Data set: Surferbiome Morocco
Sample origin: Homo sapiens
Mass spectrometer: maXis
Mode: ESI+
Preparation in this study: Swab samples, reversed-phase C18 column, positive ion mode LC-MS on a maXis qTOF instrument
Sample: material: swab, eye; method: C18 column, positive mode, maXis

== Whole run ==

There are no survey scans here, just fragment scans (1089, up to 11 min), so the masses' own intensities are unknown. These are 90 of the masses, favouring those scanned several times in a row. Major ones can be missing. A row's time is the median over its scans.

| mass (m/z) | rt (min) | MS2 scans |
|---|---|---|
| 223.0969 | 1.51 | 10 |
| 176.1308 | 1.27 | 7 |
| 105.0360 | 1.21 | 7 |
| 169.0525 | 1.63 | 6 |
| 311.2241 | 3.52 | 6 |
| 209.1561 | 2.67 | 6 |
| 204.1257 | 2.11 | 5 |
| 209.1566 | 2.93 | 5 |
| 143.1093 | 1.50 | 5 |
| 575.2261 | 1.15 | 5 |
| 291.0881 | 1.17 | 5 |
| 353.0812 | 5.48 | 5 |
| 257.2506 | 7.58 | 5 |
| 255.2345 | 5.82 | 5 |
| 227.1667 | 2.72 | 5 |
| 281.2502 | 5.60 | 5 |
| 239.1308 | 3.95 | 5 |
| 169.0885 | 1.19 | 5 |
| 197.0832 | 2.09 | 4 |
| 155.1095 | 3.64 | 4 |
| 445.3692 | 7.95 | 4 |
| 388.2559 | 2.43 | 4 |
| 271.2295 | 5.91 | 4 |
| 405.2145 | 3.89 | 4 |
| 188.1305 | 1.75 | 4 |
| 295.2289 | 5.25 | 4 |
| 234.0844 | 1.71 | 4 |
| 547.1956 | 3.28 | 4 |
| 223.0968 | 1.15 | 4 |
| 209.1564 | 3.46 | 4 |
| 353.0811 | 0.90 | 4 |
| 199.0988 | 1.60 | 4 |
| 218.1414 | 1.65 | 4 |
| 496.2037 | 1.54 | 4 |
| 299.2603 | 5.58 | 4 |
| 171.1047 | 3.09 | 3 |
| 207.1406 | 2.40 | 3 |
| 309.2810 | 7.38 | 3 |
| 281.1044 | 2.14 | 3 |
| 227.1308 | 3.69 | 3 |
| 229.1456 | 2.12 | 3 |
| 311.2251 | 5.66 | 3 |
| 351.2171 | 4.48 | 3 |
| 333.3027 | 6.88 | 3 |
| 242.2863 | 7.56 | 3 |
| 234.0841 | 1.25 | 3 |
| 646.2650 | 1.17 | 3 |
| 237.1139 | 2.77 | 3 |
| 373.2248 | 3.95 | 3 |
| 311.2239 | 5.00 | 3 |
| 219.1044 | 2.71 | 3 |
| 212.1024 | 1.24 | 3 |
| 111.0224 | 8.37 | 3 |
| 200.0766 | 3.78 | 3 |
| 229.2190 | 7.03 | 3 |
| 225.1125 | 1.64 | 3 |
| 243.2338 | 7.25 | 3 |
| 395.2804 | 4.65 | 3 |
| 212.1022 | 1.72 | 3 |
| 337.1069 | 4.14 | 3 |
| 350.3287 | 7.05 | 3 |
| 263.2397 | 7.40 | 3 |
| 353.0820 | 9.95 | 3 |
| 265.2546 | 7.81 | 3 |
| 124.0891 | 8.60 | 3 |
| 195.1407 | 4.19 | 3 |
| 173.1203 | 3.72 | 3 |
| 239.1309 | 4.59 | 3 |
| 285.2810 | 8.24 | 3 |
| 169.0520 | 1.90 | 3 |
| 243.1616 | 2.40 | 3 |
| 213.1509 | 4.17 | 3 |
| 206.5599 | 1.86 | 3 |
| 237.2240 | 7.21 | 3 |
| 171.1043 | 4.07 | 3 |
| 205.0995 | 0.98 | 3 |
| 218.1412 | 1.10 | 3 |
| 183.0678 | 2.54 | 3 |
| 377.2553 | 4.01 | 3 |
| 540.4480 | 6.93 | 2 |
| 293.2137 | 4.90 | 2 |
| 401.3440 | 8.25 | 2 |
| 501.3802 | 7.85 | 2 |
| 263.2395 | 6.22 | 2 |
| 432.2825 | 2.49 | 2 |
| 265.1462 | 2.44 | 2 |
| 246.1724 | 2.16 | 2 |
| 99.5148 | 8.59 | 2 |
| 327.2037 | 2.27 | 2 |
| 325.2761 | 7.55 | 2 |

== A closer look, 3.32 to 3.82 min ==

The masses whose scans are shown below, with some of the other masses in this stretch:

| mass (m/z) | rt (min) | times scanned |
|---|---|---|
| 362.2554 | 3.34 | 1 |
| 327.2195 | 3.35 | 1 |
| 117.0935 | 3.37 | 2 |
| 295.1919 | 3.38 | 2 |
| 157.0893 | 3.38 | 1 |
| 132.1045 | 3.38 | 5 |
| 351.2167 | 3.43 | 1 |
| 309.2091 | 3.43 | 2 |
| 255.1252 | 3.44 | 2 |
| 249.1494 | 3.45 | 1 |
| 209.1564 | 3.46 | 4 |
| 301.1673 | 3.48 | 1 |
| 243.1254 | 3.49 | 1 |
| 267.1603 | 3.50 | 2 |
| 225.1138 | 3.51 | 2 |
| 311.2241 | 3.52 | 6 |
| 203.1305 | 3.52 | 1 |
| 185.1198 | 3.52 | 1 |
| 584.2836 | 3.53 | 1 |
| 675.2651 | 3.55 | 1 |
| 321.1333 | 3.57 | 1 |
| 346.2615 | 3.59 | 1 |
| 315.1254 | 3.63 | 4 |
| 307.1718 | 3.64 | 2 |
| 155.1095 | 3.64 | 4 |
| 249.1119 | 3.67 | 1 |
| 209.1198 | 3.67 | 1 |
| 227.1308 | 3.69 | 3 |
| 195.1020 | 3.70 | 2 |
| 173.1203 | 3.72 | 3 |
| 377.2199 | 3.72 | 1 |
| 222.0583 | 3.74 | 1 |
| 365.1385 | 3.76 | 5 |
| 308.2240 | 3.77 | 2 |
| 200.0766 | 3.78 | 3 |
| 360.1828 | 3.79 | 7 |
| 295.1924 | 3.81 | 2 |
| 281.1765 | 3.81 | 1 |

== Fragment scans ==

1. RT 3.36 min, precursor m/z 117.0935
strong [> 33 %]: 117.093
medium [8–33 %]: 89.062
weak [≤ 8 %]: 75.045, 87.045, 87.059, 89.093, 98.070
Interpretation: Neutral losses: C2H4 to 89.062. Small ions: 89.062 C4H9O2+, 87.045 C4H7O2+, 75.045 C3H7O2+.

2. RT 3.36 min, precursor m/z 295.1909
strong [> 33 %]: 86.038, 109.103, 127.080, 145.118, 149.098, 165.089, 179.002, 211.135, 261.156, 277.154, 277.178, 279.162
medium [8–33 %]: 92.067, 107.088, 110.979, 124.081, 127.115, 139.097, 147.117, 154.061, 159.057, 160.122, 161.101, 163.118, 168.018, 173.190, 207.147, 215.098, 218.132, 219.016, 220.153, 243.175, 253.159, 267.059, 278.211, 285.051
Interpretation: Ion formula probably C17H27O4+. This scan alone may not settle the call. Some main peaks are unassigned, so the spectrum may be mixed.

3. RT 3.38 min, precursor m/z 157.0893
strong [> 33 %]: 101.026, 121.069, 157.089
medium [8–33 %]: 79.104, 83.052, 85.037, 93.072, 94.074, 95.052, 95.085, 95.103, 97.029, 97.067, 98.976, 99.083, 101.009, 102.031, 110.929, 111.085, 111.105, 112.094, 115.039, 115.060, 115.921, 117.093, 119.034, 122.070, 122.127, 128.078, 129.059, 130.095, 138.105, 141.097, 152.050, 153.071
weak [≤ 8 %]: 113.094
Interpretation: Neutral losses: 2 H2O to 121.069, CH2O2 to 111.085, C4H8 to 101.026, C2H4O2 to 97.067. Small ions: 99.083 C6H11O+, 93.072 C7H9+.

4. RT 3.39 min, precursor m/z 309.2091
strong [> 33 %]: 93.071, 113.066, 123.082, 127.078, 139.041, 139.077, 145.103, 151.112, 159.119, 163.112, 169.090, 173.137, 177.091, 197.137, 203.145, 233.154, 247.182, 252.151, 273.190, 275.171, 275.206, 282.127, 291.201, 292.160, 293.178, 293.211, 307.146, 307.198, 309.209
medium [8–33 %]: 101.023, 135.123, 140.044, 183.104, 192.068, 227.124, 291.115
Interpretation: Neutral losses: H2O to 291.201, 2 H2O to 273.190. Fragments: 293.178 C17H25O4+, 291.201 C18H27O3+, 127.078 C7H11O2+. Ion formula probably C18H29O4+. (p = 0.81)

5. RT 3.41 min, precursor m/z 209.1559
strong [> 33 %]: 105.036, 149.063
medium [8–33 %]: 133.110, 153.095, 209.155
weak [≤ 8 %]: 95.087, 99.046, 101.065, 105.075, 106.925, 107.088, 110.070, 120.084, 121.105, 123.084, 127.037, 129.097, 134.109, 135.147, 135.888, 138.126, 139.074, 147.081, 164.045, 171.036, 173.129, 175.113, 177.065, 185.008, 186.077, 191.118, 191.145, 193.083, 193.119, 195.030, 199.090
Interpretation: The ion is C13H21O2+. This scan alone may not settle the call. Some main peaks are unassigned, so the spectrum may be mixed.

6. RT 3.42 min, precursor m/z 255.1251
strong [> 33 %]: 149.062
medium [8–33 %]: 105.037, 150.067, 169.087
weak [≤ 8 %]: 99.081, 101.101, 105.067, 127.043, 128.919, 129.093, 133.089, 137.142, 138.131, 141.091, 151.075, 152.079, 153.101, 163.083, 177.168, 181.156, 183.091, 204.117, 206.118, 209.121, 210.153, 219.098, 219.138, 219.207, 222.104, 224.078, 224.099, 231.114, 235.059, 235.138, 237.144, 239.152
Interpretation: Peaks explained: 169.087 C9H13O3+, 149.062 C9H9O2+, 129.093 C7H13O2+. Ion formula probably C13H19O5+. (p = 0.59).
Possible structures for C13H18O5 [M+H]+ (probability): 2-[2-(2-hydroxyethoxy)ethoxy]ethyl benzoate, O=C(OCCOCCOCCO)c1ccccc1 20%; none of these 80%

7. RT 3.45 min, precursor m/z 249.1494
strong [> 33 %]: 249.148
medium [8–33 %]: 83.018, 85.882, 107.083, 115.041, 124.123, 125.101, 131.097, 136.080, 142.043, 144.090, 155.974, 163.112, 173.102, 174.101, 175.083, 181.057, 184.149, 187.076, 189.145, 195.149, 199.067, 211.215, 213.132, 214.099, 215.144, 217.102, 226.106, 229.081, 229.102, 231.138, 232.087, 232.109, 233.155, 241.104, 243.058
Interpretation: Neutral losses: H2O to 231.138. Ion formula probably C15H21O3+. This scan alone may not settle the call. Some main peaks are unassigned, so the spectrum may be mixed.

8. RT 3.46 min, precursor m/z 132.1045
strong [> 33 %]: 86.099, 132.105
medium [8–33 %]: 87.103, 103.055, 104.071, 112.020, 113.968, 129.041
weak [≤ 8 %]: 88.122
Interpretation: Neutral losses: CH2O2 to 86.099.

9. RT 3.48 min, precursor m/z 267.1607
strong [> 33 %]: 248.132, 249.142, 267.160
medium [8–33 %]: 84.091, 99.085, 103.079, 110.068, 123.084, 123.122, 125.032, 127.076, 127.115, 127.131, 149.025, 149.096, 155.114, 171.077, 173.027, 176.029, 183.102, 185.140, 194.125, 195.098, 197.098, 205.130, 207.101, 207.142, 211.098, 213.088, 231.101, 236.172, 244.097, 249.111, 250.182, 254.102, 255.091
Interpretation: Neutral losses: C4H8 to 211.098, C2H4O2 to 207.142. Ion formula probably C15H23O4+. This scan alone may not settle the call. Some main peaks are unassigned, so the spectrum may be mixed.

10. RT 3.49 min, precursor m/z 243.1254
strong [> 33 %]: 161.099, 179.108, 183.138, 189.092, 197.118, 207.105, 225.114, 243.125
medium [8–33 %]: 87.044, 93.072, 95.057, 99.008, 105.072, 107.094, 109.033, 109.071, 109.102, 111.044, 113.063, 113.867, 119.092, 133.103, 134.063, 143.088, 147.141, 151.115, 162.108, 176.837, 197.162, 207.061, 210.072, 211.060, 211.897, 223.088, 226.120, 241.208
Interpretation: Fragments: 225.114 C12H17O4+, 207.105 C12H15O3+, 197.118 C11H17O3+, 179.108 C11H15O2+. Ion formula probably C12H19O5+. (p = 0.77)

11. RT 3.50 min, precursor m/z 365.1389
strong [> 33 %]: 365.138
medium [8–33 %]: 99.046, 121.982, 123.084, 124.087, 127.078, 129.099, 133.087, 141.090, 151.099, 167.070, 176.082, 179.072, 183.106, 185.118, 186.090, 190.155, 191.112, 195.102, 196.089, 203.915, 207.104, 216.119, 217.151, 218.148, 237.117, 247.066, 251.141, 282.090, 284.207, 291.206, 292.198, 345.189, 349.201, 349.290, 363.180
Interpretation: Ion formula probably C20H22NaO5+. Another ion of the same compound would help confirm this.

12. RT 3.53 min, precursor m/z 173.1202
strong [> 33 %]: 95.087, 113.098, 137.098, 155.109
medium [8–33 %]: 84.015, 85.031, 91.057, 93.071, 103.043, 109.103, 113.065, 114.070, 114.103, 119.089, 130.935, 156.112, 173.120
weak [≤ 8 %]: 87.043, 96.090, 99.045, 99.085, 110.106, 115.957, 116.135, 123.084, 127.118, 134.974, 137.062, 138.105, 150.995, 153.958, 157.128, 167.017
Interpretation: Fragments: 155.109 C9H15O2+, 113.098 C7H13O+, 95.087 C7H11+. Likely formula C9H16O3 ([M+H]+, ion C9H17O3+). (p = 0.92).
Possible structures for C9H16O3 [M+H]+ (probability): 4-oxononanoic acid, CCCCCC(=O)CCC(=O)O 19%; 6-(2-hydroxybutyl)oxan-2-one, CCC(O)CC1CCCC(=O)O1 6%; none of these 75%

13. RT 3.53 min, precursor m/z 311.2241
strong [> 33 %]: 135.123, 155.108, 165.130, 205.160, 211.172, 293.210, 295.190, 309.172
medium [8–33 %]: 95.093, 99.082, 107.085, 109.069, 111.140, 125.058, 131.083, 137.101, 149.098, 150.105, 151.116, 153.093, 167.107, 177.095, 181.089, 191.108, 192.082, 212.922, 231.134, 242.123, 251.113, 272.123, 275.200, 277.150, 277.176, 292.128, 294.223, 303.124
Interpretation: Assigned ions: 295.190 C17H27O4+, 211.172 C13H23O2+, 155.108 C9H15O2+. Ion formula probably C18H31O4+.

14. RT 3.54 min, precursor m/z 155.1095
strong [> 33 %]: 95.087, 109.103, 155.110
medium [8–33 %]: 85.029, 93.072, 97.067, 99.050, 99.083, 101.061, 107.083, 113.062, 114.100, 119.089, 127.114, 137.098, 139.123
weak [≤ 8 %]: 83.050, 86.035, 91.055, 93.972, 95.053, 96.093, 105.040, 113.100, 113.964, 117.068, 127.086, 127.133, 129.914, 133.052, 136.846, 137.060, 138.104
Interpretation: Elutes with scan 12, and the two masses fit one molecule, C9H16O3, as [M+H]+ there and [M+H-H2O]+ here. So this ion is probably C9H15O2+.
Possible structures for C9H14O2 [M+H]+ (probability): 5-pent-1-enyloxolan-2-one, CCCC=CC1CCC(=O)O1 7%; 5-(3-methylbut-1-enyl)oxolan-2-one, CC(C)C=CC1CCC(=O)O1 4%; none of these 89%

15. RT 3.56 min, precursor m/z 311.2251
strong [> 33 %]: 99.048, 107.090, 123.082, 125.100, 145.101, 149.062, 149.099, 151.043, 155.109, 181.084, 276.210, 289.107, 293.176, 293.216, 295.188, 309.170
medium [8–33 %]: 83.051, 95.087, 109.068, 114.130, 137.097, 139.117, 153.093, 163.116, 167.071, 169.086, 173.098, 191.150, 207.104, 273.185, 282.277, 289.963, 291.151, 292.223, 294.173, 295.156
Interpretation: Neutral losses: H2O to 293.216. Fragments: 155.109 C9H15O2+, 149.062 C9H9O2+, 145.101 C11H13+, 123.082 C8H11O+. Ion formula probably C18H31O4+.

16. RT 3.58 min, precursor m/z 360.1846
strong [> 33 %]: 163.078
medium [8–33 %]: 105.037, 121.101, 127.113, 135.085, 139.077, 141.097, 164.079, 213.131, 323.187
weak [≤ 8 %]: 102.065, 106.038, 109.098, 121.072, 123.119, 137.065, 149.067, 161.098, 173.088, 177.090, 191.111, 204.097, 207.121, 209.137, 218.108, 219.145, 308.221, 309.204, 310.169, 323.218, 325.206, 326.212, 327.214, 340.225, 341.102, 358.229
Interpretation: Ion formula probably C20H26NO5+. This scan alone may not settle the call. (p = 0.90)

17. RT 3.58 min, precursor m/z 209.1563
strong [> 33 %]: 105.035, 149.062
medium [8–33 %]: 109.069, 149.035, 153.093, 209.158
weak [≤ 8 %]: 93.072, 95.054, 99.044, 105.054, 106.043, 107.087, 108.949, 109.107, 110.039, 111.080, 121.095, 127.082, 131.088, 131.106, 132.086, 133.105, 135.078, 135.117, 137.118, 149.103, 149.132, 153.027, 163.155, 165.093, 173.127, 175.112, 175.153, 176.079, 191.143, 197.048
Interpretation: Neutral losses: C4H8 to 153.093. Fragment formulas: 153.093 C9H13O2+, 107.087 C8H11+, 105.035 C7H5O+, 99.044 C5H7O2+. Ion formula probably C13H21O2+.

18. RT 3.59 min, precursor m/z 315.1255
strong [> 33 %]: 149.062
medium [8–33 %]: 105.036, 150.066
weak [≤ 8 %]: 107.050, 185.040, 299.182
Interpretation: [M+H]+ of C18H18O5, probably Diethylene glycol dibenzoate, O=C(OCCOCCOC(=O)c1ccccc1)c1ccccc1. This scan alone may not settle the call. (p = 0.83).
Possible structures for C18H18O5 [M+H]+ (probability): Diethylene glycol dibenzoate, O=C(OCCOCCOC(=O)c1ccccc1)c1ccccc1 83%; none of these 17%

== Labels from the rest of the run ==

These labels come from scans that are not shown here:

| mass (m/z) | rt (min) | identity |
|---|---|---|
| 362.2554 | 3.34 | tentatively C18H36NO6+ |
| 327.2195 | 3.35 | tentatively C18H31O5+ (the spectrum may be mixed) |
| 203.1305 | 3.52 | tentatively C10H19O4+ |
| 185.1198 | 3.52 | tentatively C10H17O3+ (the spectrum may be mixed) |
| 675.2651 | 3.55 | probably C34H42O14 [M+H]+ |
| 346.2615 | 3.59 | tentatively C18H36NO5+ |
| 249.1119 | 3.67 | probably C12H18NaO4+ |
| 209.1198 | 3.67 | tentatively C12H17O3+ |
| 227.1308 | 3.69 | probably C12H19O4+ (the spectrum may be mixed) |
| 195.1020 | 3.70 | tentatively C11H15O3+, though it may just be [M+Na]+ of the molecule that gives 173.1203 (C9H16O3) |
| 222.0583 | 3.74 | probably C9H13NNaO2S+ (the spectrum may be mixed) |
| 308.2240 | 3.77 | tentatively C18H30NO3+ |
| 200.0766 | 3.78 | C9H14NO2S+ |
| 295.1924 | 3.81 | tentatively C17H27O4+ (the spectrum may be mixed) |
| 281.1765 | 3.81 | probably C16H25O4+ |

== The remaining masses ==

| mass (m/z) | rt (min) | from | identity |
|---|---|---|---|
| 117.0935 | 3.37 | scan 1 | unknown |
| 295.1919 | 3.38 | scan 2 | tentatively C17H27O4+ (the spectrum may be mixed) |
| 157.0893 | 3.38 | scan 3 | unknown |
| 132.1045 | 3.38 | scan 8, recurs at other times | unknown (perhaps background, or a peak's tail) |
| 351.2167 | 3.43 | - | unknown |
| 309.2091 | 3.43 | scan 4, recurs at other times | tentatively C18H29O4+ (perhaps background, or a peak's tail) |
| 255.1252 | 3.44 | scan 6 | tentatively C13H19O5+ |
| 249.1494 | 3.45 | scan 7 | tentatively C15H21O3+ (the spectrum may be mixed) |
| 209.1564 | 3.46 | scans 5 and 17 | probably C13H21O2+ (the spectrum may be mixed) |
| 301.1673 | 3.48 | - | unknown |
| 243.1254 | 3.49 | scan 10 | tentatively C12H19O5+ |
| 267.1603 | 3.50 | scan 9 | tentatively C15H23O4+ (the spectrum may be mixed) |
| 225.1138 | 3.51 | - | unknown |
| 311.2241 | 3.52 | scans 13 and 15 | tentatively C18H31O4+ |
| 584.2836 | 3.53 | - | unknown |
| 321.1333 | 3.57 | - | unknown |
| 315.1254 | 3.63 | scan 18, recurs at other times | likely Diethylene glycol dibenzoate, C18H18O5 [M+H]+, usually a lab contaminant (perhaps background, or a peak's tail) |
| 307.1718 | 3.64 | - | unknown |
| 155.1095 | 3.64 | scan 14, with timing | probably [M+H-H2O]+ of the molecule that gives 173.1203 (C9H16O3) |
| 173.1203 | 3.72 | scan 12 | probably C9H16O3 [M+H]+ |
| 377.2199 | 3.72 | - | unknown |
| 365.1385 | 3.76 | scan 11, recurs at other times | tentatively C20H22NaO5+ (perhaps background, or a peak's tail) |
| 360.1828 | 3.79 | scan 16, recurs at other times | tentatively C20H26NO5+ (perhaps background, or a peak's tail) |

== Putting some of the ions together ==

- At 3.72 min, 2 masses probably come from one molecule, C9H16O3: 173.1203 [M+H]+ and 155.1095 [M+H-H2O]+.